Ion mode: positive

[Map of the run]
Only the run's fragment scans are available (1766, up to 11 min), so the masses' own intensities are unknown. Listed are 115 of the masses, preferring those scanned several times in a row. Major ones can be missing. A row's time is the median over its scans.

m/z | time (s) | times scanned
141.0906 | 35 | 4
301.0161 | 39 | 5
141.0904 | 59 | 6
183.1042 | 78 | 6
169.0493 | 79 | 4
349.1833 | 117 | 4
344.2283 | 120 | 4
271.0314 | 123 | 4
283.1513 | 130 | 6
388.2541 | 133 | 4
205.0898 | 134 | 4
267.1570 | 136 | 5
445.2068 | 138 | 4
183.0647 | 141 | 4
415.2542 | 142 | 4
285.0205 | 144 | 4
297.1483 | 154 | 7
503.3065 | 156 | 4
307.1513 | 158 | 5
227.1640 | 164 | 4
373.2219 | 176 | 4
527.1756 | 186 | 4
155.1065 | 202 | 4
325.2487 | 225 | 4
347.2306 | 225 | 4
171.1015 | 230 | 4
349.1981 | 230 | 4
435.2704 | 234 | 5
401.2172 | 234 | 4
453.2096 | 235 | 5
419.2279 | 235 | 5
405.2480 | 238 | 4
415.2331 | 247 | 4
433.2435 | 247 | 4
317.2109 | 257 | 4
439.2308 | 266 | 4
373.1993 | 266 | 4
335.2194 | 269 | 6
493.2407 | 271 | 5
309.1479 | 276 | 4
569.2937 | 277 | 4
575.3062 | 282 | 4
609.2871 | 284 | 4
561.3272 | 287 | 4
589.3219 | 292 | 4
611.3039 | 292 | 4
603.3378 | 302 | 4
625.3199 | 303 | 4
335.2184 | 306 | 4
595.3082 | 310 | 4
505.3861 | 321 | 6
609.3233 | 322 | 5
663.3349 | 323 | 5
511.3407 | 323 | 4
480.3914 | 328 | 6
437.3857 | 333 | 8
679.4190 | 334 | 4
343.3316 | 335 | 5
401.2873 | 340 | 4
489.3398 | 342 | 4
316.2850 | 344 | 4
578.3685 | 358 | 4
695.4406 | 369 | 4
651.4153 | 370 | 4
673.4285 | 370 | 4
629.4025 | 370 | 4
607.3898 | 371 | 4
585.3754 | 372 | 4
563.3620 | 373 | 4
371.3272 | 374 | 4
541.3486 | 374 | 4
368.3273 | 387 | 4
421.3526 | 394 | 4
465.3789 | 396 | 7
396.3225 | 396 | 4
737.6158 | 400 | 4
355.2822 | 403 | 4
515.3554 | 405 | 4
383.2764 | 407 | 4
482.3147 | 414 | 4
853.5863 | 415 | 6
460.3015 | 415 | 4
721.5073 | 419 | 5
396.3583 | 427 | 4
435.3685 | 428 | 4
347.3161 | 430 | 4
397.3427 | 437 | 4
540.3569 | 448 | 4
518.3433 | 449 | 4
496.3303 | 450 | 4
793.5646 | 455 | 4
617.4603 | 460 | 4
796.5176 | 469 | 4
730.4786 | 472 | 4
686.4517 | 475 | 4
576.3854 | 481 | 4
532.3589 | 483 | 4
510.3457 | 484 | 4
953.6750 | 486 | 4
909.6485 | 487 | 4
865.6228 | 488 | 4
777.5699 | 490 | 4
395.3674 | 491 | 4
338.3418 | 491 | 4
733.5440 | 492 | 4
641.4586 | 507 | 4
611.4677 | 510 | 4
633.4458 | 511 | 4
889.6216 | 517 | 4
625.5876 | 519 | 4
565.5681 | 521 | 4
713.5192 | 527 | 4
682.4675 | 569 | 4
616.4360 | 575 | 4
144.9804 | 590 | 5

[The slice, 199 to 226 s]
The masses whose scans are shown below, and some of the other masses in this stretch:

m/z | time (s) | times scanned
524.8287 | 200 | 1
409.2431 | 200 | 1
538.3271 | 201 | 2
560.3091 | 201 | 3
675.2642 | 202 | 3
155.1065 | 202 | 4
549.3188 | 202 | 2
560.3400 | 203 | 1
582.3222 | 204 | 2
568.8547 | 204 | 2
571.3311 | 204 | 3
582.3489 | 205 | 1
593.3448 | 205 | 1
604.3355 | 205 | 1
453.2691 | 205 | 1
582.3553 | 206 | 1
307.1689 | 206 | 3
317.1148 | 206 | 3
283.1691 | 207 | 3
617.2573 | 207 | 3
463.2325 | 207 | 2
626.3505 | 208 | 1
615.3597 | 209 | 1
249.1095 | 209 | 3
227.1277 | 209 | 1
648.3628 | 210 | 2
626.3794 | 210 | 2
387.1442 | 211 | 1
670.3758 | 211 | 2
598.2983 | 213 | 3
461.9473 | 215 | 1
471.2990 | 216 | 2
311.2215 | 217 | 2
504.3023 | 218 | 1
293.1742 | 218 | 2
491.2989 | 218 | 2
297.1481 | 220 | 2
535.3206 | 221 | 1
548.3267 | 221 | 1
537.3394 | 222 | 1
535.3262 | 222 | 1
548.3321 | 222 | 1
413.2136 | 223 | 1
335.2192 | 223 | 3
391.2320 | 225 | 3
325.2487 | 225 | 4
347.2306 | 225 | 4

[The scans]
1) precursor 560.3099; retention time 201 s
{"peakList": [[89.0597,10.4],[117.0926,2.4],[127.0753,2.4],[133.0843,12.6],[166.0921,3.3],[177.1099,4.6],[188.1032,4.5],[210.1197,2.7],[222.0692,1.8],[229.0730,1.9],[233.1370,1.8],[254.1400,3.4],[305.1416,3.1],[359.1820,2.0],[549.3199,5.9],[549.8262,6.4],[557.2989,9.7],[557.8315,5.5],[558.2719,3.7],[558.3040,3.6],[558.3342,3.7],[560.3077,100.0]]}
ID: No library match. Formula: undetermined. By mass alone: 127.0753 C7H11O2+, 89.0597 C4H9O2+. Often a marker: 89.0597 (polyethylene glycol unit); isomers are possible.

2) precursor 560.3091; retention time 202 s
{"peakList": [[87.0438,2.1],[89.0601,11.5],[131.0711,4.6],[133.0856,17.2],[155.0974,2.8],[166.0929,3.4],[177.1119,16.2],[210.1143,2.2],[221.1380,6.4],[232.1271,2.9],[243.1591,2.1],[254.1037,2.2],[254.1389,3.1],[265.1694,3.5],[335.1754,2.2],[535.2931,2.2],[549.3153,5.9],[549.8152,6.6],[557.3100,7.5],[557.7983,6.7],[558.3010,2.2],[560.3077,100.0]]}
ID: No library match. Formula: undetermined. By mass alone: 89.0601 C4H9O2+, 87.0438 C4H7O2+. Often a marker: 89.0601 (polyethylene glycol unit); isomers are possible.

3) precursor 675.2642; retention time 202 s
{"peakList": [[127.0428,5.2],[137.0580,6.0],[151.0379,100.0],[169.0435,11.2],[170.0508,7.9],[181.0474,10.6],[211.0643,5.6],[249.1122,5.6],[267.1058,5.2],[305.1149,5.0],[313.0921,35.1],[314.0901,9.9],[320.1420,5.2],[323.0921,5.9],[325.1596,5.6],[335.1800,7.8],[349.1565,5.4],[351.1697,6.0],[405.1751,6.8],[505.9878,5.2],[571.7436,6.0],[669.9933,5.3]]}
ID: The ion is C34H43O14+. This scan alone may not settle the call.

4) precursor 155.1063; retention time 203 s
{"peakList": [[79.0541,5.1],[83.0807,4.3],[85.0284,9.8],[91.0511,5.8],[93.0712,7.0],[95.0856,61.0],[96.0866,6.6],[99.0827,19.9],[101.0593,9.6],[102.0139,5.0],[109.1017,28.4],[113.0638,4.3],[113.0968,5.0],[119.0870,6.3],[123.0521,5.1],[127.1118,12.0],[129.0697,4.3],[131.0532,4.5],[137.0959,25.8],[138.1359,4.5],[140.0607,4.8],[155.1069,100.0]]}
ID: Ion C9H15O2+, likely [M+H]+ of C9H14O2; structure open. (p = 0.89).
Candidates for C9H14O2 [M+H]+, with the chance of each:
5-pent-1-enyloxolan-2-one, CCCC=CC1CCC(=O)O1 (0.13)
5-(3-methylbut-1-enyl)oxolan-2-one, CC(C)C=CC1CCC(=O)O1 (0.04)
not listed (0.83)
Peak assignments:
79.0541 = C6H7+ (C3H8O2 lost)
85.0284 = C4H5O2+ (C5H10 lost)
95.0856 = C7H11+ (C2H4O2 lost)
101.0593 = C5H9O2+ (C4H6 lost)
109.1017 = C8H13+ (CH2O2 lost)
113.0968 = C7H13O+ (C2H2O lost)
127.1118 = C8H15O+ (CO lost)
137.0959 = C9H13O+ (H2O lost)
155.1069 = precursor

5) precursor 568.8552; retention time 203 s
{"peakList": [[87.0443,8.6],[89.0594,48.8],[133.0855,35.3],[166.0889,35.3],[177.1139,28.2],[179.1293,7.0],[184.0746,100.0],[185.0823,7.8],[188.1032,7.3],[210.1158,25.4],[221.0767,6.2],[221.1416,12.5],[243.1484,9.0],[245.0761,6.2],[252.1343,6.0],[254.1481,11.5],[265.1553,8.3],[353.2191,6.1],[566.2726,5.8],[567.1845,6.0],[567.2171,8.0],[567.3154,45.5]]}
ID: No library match. Formula: undetermined. By mass alone: 89.0594 C4H9O2+, 87.0443 C4H7O2+. Often a marker: 89.0594 (polyethylene glycol unit); isomers are possible.

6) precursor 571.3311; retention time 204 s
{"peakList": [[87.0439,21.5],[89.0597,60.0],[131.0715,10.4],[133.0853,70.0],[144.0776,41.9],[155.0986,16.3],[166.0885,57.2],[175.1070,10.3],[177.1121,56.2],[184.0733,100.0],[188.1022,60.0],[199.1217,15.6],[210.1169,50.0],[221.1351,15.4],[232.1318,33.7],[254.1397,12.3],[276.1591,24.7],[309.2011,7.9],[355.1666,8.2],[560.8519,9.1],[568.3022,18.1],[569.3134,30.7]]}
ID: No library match. Formula: undetermined. By mass alone: 89.0597 C4H9O2+, 87.0439 C4H7O2+. Often a marker: 89.0597 (polyethylene glycol unit); isomers are possible.

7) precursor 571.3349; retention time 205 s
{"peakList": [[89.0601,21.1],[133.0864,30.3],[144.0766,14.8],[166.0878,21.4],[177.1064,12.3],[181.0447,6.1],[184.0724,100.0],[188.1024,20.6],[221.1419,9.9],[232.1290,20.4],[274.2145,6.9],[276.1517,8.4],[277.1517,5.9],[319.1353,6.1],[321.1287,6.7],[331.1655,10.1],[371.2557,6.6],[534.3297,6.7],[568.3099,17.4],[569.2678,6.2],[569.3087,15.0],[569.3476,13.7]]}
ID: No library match. Formula: undetermined. By mass alone: 144.0766 C5H10N3O2+, 133.0864 C6H13O3+, 89.0601 C4H9O2+. Often a marker: 133.0864 (polyethylene glycol unit), 89.0601 (polyethylene glycol unit); isomers are possible.

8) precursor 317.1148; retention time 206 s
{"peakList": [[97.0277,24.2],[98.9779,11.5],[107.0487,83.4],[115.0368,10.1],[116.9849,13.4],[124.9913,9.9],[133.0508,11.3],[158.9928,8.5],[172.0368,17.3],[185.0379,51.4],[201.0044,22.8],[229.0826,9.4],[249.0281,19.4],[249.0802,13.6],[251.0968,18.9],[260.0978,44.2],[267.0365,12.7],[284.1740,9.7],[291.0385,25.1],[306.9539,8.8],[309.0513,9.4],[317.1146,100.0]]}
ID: The ion is C19H18NaO3+. This ion alone may not settle the call.

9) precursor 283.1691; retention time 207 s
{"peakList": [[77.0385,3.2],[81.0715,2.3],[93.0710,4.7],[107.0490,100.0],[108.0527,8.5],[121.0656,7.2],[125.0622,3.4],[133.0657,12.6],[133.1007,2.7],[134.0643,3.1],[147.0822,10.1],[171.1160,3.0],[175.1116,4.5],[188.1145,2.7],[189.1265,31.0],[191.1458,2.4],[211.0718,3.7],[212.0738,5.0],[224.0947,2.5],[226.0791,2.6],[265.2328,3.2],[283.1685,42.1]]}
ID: Ion formula probably C19H23O2+. This scan alone may not settle the call. (p = 0.89).
Candidates, with the chance of each:
4-[1-(4-hydroxyphenyl)-3-methylcyclohexyl]phenol, CC1CCCC(c2ccc(O)cc2)(c2ccc(O)cc2)C1 as [M+H]+ (0.04)
Centrolobol, Oc1ccc(CCCCC(O)CCc2ccc(O)cc2)cc1 as [M+H-H2O]+ (0.03)
4-[1-(4-hydroxyphenyl)-4-methylcyclohexyl]phenol, CC1CCC(c2ccc(O)cc2)(c2ccc(O)cc2)CC1 as [M+H]+ (0.03)
not listed (0.90)
Peak assignments:
107.0490 = C7H7O+
121.0656 = C8H9O+
175.1116 = C12H15O+
189.1265 = C13H17O+ (C6H6O lost)
283.1685 = precursor

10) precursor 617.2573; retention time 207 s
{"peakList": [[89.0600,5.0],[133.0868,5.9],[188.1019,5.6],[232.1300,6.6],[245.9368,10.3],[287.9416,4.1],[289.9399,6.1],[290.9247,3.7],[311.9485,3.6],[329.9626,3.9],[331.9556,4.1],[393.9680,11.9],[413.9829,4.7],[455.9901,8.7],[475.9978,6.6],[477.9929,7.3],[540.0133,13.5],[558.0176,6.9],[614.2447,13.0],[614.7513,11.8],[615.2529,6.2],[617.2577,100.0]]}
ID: Ion formula probably C30H42NaO12+. This scan alone may not settle the call.

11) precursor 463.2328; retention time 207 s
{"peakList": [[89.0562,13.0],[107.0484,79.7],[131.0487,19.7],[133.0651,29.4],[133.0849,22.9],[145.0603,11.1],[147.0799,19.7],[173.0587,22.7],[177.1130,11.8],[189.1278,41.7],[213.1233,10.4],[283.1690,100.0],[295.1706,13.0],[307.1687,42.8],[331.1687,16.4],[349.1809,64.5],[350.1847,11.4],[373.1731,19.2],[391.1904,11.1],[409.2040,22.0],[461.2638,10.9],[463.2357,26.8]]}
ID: Likely OCC1OC(OC(CCCCc2ccc(O)cc2)CCc2ccc(O)cc2)C(O)C(O)C1O or a close isomer (C25H34O8, [M+H]+). (p = 0.75).
Candidates for C25H34O8 [M+H]+, with the chance of each:
OCC1OC(OC(CCCCc2ccc(O)cc2)CCc2ccc(O)cc2)C(O)C(O)C1O (0.19)
not listed (0.81)
Peak assignments:
107.0484 = C7H7O+
131.0487 = C9H7O+
133.0651 = C9H9O+
133.0849 = C6H13O3+
147.0799 = C10H11O+
173.0587 = C11H9O2+
177.1130 = C8H17O4+
189.1278 = C13H17O+
283.1690 = C19H23O2+
331.1687 = C23H23O2+
349.1809 = C23H25O3+
391.1904 = C25H27O4+
463.2357 = precursor

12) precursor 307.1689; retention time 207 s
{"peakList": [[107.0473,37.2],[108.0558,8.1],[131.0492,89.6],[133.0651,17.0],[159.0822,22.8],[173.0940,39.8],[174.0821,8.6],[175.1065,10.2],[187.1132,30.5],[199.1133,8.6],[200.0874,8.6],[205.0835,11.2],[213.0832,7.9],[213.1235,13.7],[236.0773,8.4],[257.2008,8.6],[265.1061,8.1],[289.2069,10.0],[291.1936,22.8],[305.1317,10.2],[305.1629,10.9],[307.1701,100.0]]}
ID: The ion is C21H23O2+. May be an in-source fragment.

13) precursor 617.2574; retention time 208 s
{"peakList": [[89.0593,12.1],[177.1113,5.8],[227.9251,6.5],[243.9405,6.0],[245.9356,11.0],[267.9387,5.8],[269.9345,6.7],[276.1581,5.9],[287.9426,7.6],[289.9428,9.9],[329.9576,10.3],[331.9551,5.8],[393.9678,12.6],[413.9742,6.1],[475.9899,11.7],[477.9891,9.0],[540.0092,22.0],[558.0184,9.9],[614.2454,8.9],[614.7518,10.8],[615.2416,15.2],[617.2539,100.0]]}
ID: Ion formula probably C30H42NaO12+. This scan alone may not settle the call.

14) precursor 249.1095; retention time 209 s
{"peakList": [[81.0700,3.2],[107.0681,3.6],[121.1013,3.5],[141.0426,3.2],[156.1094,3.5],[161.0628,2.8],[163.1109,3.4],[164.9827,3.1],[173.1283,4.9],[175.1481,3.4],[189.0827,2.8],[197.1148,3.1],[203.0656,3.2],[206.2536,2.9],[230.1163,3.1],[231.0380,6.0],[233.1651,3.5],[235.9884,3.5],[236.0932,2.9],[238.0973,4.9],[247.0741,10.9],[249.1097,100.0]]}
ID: Ion formula probably C12H18NaO4+. This scan alone may not settle the call.

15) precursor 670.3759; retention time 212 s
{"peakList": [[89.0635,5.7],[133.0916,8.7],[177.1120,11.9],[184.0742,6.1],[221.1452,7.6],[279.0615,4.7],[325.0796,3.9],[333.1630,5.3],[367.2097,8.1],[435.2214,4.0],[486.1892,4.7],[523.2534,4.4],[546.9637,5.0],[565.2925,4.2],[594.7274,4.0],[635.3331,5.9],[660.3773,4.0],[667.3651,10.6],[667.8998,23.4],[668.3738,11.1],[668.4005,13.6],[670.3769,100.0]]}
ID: Ion formula probably C32H57NNaO12+. This ion alone may not settle the call.

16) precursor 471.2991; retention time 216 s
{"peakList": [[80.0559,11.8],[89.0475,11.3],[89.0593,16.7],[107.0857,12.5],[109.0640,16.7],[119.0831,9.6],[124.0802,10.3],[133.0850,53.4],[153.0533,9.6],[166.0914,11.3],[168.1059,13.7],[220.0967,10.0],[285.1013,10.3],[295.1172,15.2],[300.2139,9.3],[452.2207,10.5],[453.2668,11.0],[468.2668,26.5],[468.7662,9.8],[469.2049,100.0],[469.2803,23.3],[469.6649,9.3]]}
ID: Ion formula probably C21H44NO10+. What was isolated is the M+1 isotope of that ion.

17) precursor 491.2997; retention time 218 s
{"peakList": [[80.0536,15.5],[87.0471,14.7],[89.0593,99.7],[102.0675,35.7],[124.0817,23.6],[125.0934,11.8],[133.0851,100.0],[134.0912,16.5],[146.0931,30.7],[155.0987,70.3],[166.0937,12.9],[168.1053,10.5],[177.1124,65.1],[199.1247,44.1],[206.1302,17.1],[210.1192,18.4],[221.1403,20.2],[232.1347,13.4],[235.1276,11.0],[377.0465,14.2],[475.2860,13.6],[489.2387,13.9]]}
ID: Ion formula probably C28H43O7+. This scan alone may not settle the call.

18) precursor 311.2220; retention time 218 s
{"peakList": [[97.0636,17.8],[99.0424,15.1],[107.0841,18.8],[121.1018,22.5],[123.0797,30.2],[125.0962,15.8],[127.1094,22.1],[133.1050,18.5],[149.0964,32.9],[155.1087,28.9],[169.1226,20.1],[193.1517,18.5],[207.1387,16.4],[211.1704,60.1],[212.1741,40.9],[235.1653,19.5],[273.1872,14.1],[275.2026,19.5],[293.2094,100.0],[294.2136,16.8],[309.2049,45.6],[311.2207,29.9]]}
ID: Ion C18H31O4+, likely [M+H]+ of C18H30O4; structure open.

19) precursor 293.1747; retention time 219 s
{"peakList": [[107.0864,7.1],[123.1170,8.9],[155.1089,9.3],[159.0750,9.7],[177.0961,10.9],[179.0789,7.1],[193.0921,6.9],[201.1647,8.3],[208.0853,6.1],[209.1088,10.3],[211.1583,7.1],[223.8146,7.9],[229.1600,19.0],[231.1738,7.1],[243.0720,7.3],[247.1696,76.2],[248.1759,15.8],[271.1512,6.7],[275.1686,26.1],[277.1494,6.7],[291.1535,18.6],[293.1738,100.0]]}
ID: The ion is C17H25O4+.

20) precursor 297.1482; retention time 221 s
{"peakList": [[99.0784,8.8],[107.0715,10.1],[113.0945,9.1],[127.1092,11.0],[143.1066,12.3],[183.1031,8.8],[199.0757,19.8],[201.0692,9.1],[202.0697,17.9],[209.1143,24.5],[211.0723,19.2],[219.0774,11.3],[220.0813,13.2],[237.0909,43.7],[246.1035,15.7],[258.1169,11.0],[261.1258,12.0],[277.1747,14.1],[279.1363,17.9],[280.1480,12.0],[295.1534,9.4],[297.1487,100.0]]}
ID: Ion formula probably C19H21O3+.

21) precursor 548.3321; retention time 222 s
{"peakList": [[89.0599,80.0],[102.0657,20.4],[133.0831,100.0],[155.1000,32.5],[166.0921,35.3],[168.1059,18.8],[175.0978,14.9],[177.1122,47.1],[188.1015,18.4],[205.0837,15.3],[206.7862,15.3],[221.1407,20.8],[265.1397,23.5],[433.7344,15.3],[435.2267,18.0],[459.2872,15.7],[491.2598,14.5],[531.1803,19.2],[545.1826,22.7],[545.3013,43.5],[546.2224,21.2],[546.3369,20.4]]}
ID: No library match. Formula: undetermined. By mass alone: 102.0657 C3H8N3O+, 89.0599 C4H9O2+. Often a marker: 89.0599 (polyethylene glycol unit); isomers are possible.

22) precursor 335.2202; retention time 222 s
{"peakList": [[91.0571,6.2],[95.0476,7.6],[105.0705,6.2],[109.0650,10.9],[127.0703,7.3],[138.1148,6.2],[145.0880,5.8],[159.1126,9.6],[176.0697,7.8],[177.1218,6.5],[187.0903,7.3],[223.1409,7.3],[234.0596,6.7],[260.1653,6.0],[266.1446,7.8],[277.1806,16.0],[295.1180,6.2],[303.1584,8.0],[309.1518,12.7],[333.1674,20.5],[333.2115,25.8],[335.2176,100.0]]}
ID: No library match. Formula: undetermined. By mass alone: 159.1126 C7H15N2O2+, 109.0650 C7H9O+, 105.0705 C8H9+.

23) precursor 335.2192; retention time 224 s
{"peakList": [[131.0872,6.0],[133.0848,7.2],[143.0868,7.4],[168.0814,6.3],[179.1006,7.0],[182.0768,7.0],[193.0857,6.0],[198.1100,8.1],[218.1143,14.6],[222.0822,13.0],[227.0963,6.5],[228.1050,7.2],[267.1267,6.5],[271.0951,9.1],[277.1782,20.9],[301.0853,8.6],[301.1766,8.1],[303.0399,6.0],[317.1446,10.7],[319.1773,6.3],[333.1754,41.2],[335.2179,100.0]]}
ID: Ion formula probably C18H32NaO4+. This scan alone may not settle the call.

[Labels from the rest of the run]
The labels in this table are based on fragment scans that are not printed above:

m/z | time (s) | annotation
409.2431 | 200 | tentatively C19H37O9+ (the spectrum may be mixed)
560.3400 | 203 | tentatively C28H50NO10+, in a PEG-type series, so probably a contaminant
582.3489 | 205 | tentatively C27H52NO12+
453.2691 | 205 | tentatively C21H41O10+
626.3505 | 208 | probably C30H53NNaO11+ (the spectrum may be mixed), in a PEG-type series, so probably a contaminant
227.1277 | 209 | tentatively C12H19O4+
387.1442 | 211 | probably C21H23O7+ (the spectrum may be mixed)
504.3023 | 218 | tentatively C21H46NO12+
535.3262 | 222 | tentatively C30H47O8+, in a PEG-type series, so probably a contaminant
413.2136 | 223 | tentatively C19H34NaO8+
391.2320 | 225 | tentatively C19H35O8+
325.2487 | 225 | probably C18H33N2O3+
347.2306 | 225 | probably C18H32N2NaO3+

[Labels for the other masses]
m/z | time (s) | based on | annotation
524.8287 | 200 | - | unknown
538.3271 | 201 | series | probably a PEG-type polymer or detergent, in a series 44.026 Da apart in neutral mass
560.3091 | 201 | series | probably a PEG-type polymer or detergent, in a series 44.026 Da apart in neutral mass
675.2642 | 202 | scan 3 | probably C34H43O14+
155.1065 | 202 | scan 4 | probably C9H14O2 [M+H]+
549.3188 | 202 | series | probably a PEG-type polymer or detergent, in a series 44.026 Da apart in neutral mass
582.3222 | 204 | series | probably a PEG-type polymer or detergent, in a series 44.026 Da apart in neutral mass
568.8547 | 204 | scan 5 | unknown
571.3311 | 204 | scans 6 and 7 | unknown
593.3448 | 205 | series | probably a PEG-type polymer or detergent, in a series 44.026 Da apart in neutral mass
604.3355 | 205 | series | probably a PEG-type polymer or detergent, in a series 44.026 Da apart in neutral mass
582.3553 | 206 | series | probably a PEG-type polymer or detergent, in a series 44.026 Da apart in neutral mass
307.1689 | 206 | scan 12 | probably C21H23O2+
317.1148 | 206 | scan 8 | probably C19H18NaO3+
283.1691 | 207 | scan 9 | tentatively C19H23O2+
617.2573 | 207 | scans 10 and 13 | tentatively C30H42NaO12+
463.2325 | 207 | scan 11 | likely OCC1OC(OC(CCCCc2ccc(O)cc2)CCc2ccc(O)cc2)C(O)C(O)C1O or an isomer, C25H34O8 [M+H]+
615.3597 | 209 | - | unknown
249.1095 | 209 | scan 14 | tentatively C12H18NaO4+
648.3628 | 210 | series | probably a PEG-type polymer or detergent, in a series 44.026 Da apart in neutral mass
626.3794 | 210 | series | probably a PEG-type polymer or detergent, in a series 44.026 Da apart in neutral mass
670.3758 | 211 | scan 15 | tentatively C32H57NNaO12+, in a PEG-type series, so probably a contaminant
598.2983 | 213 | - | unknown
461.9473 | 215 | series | probably a PEG-type polymer or detergent, in a series 44.026 Da apart in neutral mass
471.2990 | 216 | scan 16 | perhaps an isotope peak of C21H44NO10+
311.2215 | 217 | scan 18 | probably C18H30O4 [M+H]+
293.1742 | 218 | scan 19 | probably C17H25O4+
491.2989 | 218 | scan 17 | tentatively C28H43O7+, in a PEG-type series, so probably a contaminant
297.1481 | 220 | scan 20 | tentatively C19H21O3+
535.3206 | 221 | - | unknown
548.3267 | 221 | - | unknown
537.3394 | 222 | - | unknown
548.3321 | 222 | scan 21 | unknown
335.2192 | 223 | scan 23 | tentatively C18H32NaO4+